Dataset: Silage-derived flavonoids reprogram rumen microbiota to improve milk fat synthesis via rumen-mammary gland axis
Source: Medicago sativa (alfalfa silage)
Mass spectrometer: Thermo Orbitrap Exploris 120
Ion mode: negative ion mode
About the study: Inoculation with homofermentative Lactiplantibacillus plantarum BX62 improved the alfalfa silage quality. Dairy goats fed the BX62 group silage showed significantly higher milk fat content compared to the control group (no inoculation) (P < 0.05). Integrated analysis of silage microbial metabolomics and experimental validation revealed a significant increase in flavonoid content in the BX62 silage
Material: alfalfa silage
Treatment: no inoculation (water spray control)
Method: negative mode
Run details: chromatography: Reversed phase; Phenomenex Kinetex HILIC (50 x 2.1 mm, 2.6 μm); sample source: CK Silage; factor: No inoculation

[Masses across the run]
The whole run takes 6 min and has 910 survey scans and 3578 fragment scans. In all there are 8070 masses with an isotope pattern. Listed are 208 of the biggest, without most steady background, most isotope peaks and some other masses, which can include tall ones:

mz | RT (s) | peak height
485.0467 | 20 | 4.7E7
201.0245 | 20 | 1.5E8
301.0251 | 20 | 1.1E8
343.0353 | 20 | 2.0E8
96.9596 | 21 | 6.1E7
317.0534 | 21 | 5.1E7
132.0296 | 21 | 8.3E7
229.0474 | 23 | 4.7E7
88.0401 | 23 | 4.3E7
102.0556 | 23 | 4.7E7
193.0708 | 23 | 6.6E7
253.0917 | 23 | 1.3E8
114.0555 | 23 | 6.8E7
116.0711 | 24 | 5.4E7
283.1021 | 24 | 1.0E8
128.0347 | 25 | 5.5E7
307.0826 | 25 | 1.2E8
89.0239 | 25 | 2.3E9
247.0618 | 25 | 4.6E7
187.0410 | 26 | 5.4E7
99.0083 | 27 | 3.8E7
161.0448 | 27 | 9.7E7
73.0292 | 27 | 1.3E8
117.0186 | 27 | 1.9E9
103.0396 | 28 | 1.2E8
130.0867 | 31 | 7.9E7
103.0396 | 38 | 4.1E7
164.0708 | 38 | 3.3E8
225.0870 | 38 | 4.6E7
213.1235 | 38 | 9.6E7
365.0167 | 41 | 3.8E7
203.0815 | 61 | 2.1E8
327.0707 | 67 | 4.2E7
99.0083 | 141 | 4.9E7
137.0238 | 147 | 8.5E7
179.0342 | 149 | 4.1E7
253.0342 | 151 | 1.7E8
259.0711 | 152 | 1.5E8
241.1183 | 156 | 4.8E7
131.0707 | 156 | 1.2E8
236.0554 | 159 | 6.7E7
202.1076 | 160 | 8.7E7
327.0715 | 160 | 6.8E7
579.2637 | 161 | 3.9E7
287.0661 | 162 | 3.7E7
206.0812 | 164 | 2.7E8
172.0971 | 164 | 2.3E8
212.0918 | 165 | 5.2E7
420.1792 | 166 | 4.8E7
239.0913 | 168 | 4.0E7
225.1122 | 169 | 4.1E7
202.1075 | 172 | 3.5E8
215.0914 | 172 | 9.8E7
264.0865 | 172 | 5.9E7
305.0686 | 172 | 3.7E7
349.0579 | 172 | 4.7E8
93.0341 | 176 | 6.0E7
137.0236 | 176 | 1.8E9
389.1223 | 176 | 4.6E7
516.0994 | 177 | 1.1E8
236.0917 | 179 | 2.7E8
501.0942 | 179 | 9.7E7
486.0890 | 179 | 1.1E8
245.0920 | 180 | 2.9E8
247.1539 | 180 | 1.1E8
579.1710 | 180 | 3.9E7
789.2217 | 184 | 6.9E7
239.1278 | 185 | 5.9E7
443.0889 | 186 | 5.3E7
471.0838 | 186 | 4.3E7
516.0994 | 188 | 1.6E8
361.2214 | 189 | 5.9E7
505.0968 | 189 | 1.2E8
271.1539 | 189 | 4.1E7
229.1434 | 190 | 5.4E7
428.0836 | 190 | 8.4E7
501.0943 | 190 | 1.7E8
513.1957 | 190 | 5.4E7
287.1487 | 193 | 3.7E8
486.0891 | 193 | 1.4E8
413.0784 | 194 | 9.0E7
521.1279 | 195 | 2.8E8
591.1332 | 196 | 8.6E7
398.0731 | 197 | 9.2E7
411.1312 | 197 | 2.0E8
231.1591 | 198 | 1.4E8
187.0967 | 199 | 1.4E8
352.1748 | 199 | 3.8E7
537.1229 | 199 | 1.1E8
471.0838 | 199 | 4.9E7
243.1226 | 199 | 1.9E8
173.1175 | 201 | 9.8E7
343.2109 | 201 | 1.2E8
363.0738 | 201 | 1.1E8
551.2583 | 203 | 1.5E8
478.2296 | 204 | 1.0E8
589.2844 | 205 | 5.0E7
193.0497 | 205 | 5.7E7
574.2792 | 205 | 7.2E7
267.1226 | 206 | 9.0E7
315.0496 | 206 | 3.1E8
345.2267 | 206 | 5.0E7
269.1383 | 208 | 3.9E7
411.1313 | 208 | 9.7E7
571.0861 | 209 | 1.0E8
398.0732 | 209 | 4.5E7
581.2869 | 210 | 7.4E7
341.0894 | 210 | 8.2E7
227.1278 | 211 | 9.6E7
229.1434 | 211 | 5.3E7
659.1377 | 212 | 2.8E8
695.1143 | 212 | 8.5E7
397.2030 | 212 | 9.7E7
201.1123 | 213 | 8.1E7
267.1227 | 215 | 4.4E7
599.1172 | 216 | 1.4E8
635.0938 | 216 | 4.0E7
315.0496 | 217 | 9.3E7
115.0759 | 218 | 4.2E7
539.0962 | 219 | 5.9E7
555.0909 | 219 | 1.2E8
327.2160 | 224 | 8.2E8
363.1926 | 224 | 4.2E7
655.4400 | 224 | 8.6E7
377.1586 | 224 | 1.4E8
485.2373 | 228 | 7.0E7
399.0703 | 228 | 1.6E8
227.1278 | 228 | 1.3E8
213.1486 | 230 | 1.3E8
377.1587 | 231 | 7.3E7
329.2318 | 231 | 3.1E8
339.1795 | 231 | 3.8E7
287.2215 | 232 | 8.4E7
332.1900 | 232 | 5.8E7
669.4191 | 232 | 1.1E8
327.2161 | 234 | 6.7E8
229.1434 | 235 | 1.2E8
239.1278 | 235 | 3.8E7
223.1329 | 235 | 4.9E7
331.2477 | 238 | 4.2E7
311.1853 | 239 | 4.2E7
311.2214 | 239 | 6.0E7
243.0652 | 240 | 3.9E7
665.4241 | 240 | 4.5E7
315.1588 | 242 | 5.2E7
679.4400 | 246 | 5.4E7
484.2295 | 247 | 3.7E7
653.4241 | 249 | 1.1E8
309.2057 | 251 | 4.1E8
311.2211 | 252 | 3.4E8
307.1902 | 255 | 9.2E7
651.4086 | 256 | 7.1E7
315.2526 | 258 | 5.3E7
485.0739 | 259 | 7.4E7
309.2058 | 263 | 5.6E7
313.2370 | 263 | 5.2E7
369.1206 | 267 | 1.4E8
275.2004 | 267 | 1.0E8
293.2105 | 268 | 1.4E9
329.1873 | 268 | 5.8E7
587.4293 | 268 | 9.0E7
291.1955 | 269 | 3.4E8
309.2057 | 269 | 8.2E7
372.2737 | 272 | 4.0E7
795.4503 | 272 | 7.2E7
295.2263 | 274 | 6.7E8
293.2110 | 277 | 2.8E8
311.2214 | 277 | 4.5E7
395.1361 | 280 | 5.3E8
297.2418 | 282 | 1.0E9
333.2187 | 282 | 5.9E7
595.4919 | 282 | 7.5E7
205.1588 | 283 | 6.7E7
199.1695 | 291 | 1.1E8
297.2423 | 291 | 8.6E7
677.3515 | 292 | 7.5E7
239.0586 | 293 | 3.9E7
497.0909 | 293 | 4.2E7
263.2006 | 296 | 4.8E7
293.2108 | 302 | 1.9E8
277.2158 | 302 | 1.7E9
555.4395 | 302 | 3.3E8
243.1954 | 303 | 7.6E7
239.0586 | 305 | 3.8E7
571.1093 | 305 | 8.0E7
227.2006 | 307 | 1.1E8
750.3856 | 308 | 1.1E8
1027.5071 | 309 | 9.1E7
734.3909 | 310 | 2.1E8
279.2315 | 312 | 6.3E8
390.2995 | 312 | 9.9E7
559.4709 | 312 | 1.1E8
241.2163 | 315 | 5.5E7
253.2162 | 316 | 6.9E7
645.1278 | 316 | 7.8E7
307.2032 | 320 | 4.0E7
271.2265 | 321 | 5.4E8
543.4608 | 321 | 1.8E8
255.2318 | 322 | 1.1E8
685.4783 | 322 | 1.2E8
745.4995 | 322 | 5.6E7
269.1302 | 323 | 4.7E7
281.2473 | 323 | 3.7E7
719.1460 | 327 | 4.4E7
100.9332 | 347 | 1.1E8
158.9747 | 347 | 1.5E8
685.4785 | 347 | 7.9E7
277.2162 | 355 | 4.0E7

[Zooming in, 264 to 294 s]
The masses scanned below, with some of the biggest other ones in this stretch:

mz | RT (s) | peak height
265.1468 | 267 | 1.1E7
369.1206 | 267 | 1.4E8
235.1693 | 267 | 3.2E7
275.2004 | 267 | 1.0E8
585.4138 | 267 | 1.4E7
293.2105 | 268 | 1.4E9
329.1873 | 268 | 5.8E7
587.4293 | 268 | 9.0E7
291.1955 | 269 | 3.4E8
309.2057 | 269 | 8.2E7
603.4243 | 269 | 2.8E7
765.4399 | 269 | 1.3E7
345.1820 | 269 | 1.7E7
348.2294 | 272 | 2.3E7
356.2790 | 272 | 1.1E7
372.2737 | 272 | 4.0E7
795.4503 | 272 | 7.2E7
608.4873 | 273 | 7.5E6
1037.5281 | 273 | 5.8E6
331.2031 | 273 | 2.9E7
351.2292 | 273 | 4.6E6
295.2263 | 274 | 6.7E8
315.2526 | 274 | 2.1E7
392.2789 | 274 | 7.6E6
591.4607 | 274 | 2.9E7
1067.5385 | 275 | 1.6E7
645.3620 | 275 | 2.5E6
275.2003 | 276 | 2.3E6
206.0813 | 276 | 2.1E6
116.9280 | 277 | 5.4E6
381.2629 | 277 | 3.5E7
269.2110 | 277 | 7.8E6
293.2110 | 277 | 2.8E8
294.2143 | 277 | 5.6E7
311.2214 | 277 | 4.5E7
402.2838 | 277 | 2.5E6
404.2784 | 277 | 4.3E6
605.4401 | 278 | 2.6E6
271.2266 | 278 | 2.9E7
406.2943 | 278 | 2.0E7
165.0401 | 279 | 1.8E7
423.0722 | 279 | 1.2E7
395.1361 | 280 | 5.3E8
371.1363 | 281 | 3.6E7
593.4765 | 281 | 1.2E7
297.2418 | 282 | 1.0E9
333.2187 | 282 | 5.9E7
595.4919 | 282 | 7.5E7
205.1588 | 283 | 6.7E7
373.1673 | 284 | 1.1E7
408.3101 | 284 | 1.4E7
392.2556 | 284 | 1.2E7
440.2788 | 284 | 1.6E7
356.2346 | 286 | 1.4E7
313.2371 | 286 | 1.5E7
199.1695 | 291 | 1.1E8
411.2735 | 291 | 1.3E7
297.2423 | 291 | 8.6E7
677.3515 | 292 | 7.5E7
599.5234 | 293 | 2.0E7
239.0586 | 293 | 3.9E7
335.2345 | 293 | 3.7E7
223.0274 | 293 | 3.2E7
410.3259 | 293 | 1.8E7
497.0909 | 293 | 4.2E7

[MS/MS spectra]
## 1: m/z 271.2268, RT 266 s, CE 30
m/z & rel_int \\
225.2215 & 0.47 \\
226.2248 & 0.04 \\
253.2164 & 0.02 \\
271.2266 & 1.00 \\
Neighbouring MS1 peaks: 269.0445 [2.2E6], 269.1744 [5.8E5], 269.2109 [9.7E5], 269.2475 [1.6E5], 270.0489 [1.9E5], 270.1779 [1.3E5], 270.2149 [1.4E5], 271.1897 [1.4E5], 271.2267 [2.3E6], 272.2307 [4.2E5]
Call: Ion formula C16H31O3-; adduct and structure open. Estimated probability 1.00. Class: Fatty Acyls.
Assigned peaks:
- 271.2266 precursor
- 225.2215 C15H29O- (loss of CH2O2)

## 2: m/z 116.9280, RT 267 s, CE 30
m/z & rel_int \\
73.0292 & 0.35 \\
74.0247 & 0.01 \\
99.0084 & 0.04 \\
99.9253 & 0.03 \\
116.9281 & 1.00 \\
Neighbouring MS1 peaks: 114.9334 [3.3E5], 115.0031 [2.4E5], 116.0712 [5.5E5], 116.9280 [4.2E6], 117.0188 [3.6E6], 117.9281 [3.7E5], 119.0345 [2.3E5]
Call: No confident match or formula.

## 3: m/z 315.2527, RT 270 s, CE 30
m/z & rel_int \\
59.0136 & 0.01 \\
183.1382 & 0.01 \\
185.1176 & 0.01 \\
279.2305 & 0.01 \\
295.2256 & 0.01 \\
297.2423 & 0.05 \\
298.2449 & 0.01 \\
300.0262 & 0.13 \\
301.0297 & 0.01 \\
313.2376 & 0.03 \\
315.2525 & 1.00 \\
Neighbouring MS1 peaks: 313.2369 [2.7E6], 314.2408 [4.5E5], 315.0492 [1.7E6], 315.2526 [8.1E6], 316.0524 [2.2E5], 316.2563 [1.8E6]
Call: Ion formula C18H35O4-; adduct and structure open.

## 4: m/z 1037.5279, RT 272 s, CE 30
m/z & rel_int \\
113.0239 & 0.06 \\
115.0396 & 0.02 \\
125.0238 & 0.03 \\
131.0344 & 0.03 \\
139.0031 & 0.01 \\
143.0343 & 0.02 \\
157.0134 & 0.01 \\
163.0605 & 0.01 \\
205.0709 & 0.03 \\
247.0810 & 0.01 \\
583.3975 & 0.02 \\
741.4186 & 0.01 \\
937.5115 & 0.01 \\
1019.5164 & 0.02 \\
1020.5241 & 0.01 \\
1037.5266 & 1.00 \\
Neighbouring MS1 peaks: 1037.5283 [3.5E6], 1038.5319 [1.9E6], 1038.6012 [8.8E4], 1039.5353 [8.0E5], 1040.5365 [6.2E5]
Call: Likely formula C53H82O20 ([M-H]-, ion C53H81O20-). Estimated probability 0.97. Class: Organooxygen compounds.
Assigned peaks:
- 1037.5266 precursor
- 1019.5164 C53H79O19- (loss of H2O)
- 937.5115 C49H77O17-
- 741.4186 C42H61O11-
- 583.3975 C36H55O6-
- 247.0810 C10H15O7-
- 205.0709 C8H13O6-
- 163.0605 C6H11O5-
- 157.0134 C6H5O5-
- 143.0343 C6H7O4-
- 131.0344 C5H7O4-
- 125.0238 C6H5O3-
- 115.0396 C5H7O3-
- 113.0239 C5H5O3-
Chance of each structure for C53H82O20 [M-H]-:
- 3-Rha(1-2)Ara(1-2)GluA-22-DDMP Soyasaponenol B (NMR), CC1=C(O)C(=O)CC(OC2CC(C)(C)CC3C4=CCC5C6(C)CCC(OC7OC(C(=O)O)C(O)C(O)C7OC7OCC(O)C(O)C7OC7OC(C)C(O)C(O)C7O)C(C)(CO)C6CCC5(C)C4(C)CCC23C)O1 0.25
- something else 0.75

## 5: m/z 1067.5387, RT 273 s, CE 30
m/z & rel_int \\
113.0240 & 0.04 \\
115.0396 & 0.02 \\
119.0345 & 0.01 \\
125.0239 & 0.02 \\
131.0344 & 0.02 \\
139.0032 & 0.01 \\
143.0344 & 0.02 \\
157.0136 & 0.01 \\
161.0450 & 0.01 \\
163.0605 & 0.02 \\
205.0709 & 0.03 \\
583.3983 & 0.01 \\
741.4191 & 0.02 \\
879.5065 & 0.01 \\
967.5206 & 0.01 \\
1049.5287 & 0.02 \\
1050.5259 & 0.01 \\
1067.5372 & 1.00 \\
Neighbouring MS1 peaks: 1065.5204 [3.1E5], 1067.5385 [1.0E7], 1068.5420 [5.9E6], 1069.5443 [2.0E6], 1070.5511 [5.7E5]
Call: Ion formula C54H83O21-; adduct and structure open. Estimated probability 0.99.
Assigned peaks:
- 1067.5372 precursor
- 1049.5287 C54H81O20- (loss of H2O)
- 967.5206 C50H79O18-
- 879.5065 C47H75O15-
- 741.4191 C42H61O11-
- 205.0709 C8H13O6-
- 163.0605 C6H11O5-
- 161.0450 C6H9O5-
- 157.0136 C6H5O5-
- 143.0344 C6H7O4-
- 131.0344 C5H7O4-
- 125.0239 C6H5O3-
- 119.0345 C4H7O4-
- 115.0396 C5H7O3-
- 113.0240 C5H5O3-

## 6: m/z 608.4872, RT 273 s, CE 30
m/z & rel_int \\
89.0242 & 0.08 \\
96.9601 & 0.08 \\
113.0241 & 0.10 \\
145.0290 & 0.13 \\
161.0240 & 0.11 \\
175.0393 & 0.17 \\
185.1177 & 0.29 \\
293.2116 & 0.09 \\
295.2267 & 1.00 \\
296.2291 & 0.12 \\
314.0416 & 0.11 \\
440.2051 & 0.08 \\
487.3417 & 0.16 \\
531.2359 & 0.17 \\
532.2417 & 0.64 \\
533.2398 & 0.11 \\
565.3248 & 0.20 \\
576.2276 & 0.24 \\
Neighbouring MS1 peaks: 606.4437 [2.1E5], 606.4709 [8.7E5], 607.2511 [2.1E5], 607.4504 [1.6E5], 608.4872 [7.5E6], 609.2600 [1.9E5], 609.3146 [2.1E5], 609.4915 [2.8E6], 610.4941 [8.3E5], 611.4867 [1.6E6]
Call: By mass alone: 113.0241 C5H5O3-, 89.0242 C3H5O3-.

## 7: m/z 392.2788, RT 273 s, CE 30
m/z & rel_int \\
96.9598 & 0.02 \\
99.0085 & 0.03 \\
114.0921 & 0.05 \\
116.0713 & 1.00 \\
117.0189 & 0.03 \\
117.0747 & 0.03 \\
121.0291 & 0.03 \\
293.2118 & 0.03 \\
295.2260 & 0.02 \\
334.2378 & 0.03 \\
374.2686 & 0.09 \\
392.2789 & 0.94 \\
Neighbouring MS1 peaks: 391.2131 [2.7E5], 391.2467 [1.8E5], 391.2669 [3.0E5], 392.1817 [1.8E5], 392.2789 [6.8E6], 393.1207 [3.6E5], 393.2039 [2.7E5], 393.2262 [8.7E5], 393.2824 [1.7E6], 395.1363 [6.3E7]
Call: Likely formula C23H39NO4 ([M-H]-, ion C23H38NO4-). Estimated probability 0.99. Class: Carboxylic acids and derivatives.
Assigned peaks:
- 392.2789 precursor
- 374.2686 C23H36NO3- (loss of H2O)
- 116.0713 C5H10NO2-
- 114.0921 C6H12NO-

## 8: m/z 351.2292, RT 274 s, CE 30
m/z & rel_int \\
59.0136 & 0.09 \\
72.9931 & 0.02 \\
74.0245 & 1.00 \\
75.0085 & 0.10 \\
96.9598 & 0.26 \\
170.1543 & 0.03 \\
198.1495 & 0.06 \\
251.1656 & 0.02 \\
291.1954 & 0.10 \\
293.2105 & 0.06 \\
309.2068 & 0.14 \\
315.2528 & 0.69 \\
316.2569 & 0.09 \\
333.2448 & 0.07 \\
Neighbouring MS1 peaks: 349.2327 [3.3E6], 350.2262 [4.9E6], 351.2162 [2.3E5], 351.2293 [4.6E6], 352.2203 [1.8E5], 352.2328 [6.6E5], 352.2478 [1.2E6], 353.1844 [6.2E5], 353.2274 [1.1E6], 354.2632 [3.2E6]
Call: Ion formula C18H36ClO4-; adduct and structure open. This ion alone may not settle the call. Much of the strong signal is not assigned to this ion.

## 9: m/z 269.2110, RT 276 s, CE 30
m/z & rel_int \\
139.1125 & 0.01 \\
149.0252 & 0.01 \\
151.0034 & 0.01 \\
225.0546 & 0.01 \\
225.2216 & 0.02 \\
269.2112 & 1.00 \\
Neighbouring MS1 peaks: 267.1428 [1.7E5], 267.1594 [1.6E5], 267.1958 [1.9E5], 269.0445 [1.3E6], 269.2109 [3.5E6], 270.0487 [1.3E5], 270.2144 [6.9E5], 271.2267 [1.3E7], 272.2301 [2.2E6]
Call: Ion formula C16H29O3-; adduct and structure open. Estimated probability 0.94.
Assigned peaks:
- 269.2112 precursor
- 225.2216 C15H29O- (loss of CO2)
- 139.1125 C9H15O-

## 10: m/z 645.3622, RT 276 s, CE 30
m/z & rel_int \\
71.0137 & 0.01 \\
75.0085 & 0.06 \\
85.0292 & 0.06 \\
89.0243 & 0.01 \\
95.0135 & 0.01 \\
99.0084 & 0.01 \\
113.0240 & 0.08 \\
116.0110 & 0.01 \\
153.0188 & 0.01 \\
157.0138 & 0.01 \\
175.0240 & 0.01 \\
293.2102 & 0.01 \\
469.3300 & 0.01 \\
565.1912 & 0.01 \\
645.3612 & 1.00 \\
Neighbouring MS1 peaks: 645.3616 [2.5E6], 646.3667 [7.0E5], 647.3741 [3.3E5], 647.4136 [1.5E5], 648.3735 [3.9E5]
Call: Likely formula C36H54O10 ([M-H]-, ion C36H53O10-). Estimated probability 0.96. Class: Prenol lipids.
Assigned peaks:
- 645.3612 precursor
- 469.3300 C30H45O4-
- 293.2102 C18H29O3-
- 175.0240 C6H7O6-
- 157.0138 C6H5O5-
- 153.0188 C7H5O4-
- 113.0240 C5H5O3-
- 99.0084 C4H3O3-
- 95.0135 C5H3O2-
- 89.0243 C3H5O3-
- 85.0292 C4H5O2-
- 75.0085 C2H3O3-
- 71.0137 C3H3O2-

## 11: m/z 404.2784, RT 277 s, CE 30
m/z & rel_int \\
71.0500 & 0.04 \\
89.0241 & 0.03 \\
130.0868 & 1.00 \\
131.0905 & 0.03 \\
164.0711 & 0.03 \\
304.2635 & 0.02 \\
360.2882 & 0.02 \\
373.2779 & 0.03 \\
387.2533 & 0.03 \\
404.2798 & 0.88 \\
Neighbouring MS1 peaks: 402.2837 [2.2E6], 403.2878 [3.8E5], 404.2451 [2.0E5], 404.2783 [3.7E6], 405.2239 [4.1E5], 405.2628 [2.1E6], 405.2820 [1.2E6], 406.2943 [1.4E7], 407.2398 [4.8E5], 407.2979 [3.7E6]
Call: Ion formula probably C24H38NO4-. Estimated probability 0.67.
Assigned peaks:
- 404.2798 precursor
- 130.0868 C6H12NO2-
- 71.0500 C4H7O-

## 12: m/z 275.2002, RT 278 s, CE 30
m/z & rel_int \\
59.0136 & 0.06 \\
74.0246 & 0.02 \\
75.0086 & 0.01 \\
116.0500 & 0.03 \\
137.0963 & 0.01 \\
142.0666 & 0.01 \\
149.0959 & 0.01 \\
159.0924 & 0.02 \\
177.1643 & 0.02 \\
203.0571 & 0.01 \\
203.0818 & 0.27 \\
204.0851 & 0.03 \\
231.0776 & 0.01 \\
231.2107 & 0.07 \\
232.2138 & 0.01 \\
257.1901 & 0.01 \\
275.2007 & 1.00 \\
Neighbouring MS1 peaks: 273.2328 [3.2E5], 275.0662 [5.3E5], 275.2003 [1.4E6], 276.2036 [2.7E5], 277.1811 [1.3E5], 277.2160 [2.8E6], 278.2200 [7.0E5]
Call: Ion formula C18H27O2-; adduct and structure open.

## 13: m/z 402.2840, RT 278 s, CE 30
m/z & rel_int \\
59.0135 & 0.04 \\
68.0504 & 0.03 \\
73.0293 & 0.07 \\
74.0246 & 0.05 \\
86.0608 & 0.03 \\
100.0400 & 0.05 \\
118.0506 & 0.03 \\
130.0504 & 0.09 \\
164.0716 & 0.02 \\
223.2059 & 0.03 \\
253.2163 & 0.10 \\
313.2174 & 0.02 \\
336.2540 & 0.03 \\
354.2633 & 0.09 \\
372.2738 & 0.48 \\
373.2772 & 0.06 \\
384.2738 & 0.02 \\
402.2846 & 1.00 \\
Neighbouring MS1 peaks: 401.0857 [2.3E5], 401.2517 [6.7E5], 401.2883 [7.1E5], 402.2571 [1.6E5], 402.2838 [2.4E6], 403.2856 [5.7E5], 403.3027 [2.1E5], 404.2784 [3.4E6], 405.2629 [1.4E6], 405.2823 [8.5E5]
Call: Ion formula C21H40NO6-; adduct and structure open. Estimated probability 1.00.
Assigned peaks:
- 402.2846 precursor
- 372.2738 C20H38NO5- (loss of CH2O)
- 354.2633 C20H36NO4- (loss of CH4O2)
- 336.2540 C20H34NO3-
- 253.2163 C16H29O2-
- 223.2059 C15H27O-
- 130.0504 C5H8NO3-
- 118.0506 C4H8NO3-
- 100.0400 C4H6NO2-
- 86.0608 C4H8NO-
- 74.0246 C2H4NO2-
- 73.0293 C3H5O2-
- 68.0504 C4H6N-
- 59.0135 C2H3O2-

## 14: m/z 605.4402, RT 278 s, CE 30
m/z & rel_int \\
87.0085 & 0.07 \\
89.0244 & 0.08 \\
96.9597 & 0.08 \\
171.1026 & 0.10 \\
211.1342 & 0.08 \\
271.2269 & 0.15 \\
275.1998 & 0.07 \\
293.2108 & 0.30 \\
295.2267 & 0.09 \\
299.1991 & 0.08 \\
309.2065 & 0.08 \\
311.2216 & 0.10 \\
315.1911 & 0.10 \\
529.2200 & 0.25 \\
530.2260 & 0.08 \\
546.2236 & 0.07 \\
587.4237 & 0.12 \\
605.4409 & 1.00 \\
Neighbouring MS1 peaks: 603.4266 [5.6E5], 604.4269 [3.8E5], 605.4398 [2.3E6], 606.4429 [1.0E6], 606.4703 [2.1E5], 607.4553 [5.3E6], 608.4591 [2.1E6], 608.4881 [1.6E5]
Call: By mass alone: 89.0244 C3H5O3-, 87.0085 C3H3O3-. Commonly read as 89.0244 (lactate), though other structures fit.

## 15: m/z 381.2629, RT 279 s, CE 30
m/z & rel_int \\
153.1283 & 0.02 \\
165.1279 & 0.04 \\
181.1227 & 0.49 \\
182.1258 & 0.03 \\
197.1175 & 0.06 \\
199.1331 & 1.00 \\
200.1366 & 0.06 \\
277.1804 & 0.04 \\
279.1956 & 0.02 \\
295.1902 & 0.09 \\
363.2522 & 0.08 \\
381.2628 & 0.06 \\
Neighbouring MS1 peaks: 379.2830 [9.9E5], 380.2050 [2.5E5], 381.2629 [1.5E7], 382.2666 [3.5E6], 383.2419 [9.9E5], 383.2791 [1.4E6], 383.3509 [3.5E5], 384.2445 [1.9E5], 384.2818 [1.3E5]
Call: Ion formula C22H37O5-; adduct and structure open. Estimated probability 1.00.
Assigned peaks:
- 381.2628 precursor
- 363.2522 C22H35O4- (loss of H2O)
- 295.1902 C17H27O4- (loss of C5H10O)
- 199.1331 C11H19O3-
- 197.1175 C11H17O3-
- 181.1227 C11H17O2-

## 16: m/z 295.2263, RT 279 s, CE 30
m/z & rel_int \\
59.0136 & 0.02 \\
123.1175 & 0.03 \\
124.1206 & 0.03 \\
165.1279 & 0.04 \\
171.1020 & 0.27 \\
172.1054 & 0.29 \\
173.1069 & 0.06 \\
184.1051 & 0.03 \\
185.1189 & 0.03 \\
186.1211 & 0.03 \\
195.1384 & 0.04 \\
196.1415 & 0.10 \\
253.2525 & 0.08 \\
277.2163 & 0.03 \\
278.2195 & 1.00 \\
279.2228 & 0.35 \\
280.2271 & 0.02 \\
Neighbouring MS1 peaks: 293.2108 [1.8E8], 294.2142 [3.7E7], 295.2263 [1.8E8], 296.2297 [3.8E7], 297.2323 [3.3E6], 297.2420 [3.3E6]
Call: Ion formula C18H31O3-; adduct and structure open. Much of the strong signal is not assigned to this ion.

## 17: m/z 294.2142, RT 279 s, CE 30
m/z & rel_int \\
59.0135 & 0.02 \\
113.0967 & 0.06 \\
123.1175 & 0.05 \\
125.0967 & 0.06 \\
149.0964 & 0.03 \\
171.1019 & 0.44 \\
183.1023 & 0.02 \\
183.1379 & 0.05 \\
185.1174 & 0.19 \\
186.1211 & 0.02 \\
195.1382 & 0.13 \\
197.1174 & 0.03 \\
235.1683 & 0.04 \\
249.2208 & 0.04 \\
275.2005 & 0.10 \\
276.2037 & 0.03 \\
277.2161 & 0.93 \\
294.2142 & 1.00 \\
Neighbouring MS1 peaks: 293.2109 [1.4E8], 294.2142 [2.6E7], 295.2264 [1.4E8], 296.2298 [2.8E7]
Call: Ion formula C18H29O3-; adduct and structure open. What was isolated is the M+1 isotope of that ion.

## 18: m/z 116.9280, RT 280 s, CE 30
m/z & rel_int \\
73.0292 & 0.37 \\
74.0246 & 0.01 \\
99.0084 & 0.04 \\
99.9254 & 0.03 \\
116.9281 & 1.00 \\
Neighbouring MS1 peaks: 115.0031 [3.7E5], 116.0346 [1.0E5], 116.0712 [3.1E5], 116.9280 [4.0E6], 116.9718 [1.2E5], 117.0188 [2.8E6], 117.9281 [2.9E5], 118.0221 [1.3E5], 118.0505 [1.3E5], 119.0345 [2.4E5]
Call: Not annotated.

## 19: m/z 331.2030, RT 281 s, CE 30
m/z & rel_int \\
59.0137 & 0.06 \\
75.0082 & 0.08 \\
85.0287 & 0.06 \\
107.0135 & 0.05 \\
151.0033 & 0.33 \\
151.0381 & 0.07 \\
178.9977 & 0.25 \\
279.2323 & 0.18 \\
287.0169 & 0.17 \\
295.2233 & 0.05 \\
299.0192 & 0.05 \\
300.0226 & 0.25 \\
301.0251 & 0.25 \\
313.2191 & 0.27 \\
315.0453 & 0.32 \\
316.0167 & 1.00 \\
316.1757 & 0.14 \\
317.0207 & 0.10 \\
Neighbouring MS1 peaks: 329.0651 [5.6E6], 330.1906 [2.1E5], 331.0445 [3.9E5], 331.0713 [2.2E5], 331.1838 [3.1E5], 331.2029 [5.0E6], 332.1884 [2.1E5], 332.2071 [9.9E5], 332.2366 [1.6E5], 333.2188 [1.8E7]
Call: Appears at about the same time as scan 16, and together they fit one molecule, C18H32O3, as [M-H]- there and [M+Cl]- here. The ion is then C18H32ClO3-.

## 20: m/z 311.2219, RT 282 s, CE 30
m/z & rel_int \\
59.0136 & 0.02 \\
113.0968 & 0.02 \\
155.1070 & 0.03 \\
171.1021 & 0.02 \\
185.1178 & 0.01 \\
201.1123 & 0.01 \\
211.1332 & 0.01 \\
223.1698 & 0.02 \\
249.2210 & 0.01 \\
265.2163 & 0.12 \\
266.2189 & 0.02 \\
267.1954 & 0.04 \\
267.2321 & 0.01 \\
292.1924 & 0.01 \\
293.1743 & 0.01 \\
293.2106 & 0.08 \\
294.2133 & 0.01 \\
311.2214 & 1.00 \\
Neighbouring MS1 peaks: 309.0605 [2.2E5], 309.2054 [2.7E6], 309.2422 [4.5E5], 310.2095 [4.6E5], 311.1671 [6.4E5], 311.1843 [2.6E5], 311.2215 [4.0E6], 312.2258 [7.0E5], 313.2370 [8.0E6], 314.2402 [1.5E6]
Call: Ion formula C18H31O4-; adduct and structure open. Estimated probability 1.00.
Assigned peaks:
- 311.2214 precursor
- 293.2106 C18H29O3- (loss of H2O)
- 267.2321 C17H31O2- (loss of CO2)
- 267.1954 C16H27O3- (loss of C2H4O)
- 265.2163 C17H29O2- (loss of CH2O2)
- 249.2210 C17H29O- (loss of CH2O3)
- 223.1698 C14H23O2- (loss of C4H8O2)
- 211.1332 C12H19O3-
- 201.1123 C10H17O4-
- 185.1178 C10H17O3-
- 171.1021 C9H15O3-
- 155.1070 C9H15O2-
- 113.0968 C7H13O-
- 59.0136 C2H3O2-

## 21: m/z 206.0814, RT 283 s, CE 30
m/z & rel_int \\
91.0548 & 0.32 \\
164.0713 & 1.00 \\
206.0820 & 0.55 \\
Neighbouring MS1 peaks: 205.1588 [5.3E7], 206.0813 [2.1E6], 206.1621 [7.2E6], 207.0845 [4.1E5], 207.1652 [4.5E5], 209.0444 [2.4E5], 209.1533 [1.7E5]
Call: Likely N-acetylphenylalanine, CC(=O)NC(Cc1ccccc1)C(=O)O (C11H13NO3, [M-H]-). A better scan would help confirm this. Estimated probability 0.88. The spectrum may be mixed.
Assigned peaks:
- 206.0820 precursor
- 164.0713 C9H10NO2- (loss of C2H2O)
- 91.0548 C7H7- from *Cc1ccccc1
Chance of each structure for C11H13NO3 [M-H]-:
- N-acetylphenylalanine, CC(=O)NC(Cc1ccccc1)C(=O)O 0.88
- something else 0.12

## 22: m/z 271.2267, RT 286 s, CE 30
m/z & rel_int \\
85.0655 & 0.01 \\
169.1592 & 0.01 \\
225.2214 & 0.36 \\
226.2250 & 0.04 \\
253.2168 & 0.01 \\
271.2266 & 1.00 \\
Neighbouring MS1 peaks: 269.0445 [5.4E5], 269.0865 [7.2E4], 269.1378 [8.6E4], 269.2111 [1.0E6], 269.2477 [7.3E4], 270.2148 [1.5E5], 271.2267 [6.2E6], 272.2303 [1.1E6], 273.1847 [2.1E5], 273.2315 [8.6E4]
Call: Ion formula C16H31O3-; adduct and structure open. Estimated probability 1.00. Class: Fatty Acyls.
Assigned peaks:
- 271.2266 precursor
- 225.2214 C15H29O- (loss of CH2O2)

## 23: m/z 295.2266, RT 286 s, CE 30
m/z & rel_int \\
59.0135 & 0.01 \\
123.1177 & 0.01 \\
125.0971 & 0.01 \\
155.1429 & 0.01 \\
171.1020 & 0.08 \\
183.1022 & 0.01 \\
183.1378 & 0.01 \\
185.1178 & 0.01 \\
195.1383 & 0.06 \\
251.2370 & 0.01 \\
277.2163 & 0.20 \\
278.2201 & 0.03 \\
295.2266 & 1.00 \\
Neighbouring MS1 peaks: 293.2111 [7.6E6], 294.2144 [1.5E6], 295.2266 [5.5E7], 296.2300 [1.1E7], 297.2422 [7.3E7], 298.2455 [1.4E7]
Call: Ion formula C18H31O3-; adduct and structure open. Estimated probability 1.00. Class: Fatty Acyls.
Assigned peaks:
- 295.2266 precursor
- 277.2163 C18H29O2- (loss of H2O)
- 251.2370 C17H31O- (loss of CO2)
- 195.1383 C12H19O2-
- 185.1178 C10H17O3-
- 183.1378 C11H19O2-
- 171.1020 C9H15O3-
- 155.1429 C10H19O-
- 123.1177 C9H15-
- 59.0135 C2H3O2-

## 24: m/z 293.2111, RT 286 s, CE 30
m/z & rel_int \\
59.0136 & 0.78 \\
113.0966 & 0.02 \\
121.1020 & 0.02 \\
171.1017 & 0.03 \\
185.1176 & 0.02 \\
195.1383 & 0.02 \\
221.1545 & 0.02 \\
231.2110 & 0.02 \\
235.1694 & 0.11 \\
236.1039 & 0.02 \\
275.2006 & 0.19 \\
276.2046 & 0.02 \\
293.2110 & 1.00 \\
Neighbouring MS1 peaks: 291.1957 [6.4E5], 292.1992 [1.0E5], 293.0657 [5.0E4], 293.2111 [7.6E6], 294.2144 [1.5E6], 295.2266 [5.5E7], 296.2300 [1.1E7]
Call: Ion formula C18H29O3-; adduct and structure open. Estimated probability 1.00.
Assigned peaks:
- 293.2110 precursor
- 275.2006 C18H27O2- (loss of H2O)
- 235.1694 C15H23O2- (loss of C3H6O)
- 171.1017 C9H15O3-
- 59.0136 C2H3O2-

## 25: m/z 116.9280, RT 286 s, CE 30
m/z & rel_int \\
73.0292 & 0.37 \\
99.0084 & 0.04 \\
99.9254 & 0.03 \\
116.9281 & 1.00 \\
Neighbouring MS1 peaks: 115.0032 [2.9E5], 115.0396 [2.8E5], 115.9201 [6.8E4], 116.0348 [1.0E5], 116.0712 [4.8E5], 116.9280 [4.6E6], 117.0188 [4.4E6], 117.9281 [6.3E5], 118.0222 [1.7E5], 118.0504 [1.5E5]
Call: No confident match or formula. The spectrum may be mixed.

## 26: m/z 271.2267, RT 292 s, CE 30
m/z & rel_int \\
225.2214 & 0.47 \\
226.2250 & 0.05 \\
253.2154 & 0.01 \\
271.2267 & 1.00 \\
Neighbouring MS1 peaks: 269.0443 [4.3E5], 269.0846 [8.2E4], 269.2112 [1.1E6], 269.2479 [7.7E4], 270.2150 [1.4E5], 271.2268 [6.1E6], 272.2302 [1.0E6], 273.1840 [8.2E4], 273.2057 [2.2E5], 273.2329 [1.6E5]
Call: Ion formula C16H31O3-; adduct and structure open. Estimated probability 1.00. Class: Fatty Acyls.
Assigned peaks:
- 271.2267 precursor
- 225.2214 C15H29O- (loss of CH2O2)

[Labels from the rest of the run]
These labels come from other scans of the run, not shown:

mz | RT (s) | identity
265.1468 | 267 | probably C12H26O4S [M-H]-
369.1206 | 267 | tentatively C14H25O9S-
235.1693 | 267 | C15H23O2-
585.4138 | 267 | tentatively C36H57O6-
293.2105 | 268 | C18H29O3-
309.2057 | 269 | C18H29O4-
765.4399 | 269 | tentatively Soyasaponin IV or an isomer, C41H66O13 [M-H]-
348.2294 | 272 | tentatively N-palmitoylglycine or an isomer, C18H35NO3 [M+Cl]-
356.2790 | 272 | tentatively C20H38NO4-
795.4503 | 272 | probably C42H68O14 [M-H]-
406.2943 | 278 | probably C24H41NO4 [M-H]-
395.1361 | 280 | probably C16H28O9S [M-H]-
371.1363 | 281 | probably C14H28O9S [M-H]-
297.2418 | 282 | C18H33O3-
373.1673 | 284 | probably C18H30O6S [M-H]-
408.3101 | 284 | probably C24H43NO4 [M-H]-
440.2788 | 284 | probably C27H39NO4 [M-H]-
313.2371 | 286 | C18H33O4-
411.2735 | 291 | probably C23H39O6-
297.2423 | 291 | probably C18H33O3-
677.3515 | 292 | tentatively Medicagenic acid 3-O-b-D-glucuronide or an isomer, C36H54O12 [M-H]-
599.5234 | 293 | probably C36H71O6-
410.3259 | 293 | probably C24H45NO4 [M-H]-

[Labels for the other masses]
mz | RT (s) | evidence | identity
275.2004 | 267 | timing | probably [M-H-H2O]- of the molecule that gives 293.2105 (C18H30O3)
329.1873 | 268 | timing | probably [M+Cl]- of the molecule that gives 293.2105 (C18H30O3)
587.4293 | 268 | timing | probably [2M-H]- of the molecule that gives 293.2105 (C18H30O3)
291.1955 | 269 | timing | probably [M-H-H2O]- of the molecule that gives 309.2057 (C18H30O4)
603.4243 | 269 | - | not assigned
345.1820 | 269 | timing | probably [M+Cl]- of the molecule that gives 309.2057 (C18H30O4)
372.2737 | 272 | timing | probably [M+CH3COO]- of the molecule that gives 348.2294 (tentatively N-palmitoylglycine or an isomer)
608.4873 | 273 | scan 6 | not assigned
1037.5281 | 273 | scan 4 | probably C53H82O20 [M-H]-
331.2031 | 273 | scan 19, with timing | probably [M+Cl]- of the molecule that gives 295.2263 (C18H32O3)
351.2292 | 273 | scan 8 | probably C18H36ClO4- (the spectrum may be mixed)
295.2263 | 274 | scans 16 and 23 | probably C18H31O3- (the spectrum may be mixed), which with 331.2031 and 591.4607 fits [M-H]- of C18H32O3
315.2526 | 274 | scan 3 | probably C18H35O4-
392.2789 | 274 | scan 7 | probably C23H39NO4 [M-H]-
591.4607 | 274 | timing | probably [2M-H]- of the molecule that gives 295.2263 (C18H32O3)
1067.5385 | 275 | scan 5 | C54H83O21-
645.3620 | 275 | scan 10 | probably C36H54O10 [M-H]-
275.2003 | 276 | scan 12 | probably C18H27O2-
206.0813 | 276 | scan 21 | likely N-acetylphenylalanine, C11H13NO3 [M-H]- (the spectrum may be mixed)
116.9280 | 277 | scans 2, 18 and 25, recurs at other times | not assigned (perhaps background, or a peak's tail)
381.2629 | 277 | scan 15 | C22H37O5-
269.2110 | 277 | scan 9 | C16H29O3-
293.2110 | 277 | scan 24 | C18H29O3-
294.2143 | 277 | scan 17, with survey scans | probably an isotope peak of 293.2110
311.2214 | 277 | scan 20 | C18H31O4-
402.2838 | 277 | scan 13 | C21H40NO6-
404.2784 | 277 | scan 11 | tentatively C24H38NO4-
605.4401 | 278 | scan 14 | not assigned
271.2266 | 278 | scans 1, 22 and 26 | C16H31O3-
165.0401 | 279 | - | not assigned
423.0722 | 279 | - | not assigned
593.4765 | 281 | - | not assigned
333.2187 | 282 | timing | probably [M+Cl]- of the molecule that gives 297.2418 (C18H34O3)
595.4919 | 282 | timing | probably [2M-H]- of the molecule that gives 297.2418 (C18H34O3)
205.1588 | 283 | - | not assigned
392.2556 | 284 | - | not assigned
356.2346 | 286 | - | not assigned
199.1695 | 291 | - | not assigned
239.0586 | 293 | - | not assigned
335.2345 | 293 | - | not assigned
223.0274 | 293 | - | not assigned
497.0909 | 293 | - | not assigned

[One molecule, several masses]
- At 268 s, 4 masses probably come from one molecule, C18H30O3: 293.2105 [M-H]-, 329.1873 [M+Cl]-, 275.2004 [M-H-H2O]- and 587.4293 [2M-H]-.
- At 269 s, 3 masses probably come from one molecule, C18H30O4: 309.2057 [M-H]-, 345.1820 [M+Cl]- and 291.1955 [M-H-H2O]-.
- At 272 s, 2 masses probably come from one molecule, tentatively N-palmitoylglycine or an isomer (C18H35NO3): 348.2294 [M+Cl]- and 372.2737 [M+CH3COO]-.
- At 274 s, 3 masses probably come from one molecule, C18H32O3: 295.2263 [M-H]-, 331.2031 [M+Cl]- and 591.4607 [2M-H]-.
- At 282 s, 3 masses probably come from one molecule, C18H34O3: 297.2418 [M-H]-, 333.2187 [M+Cl]- and 595.4919 [2M-H]-.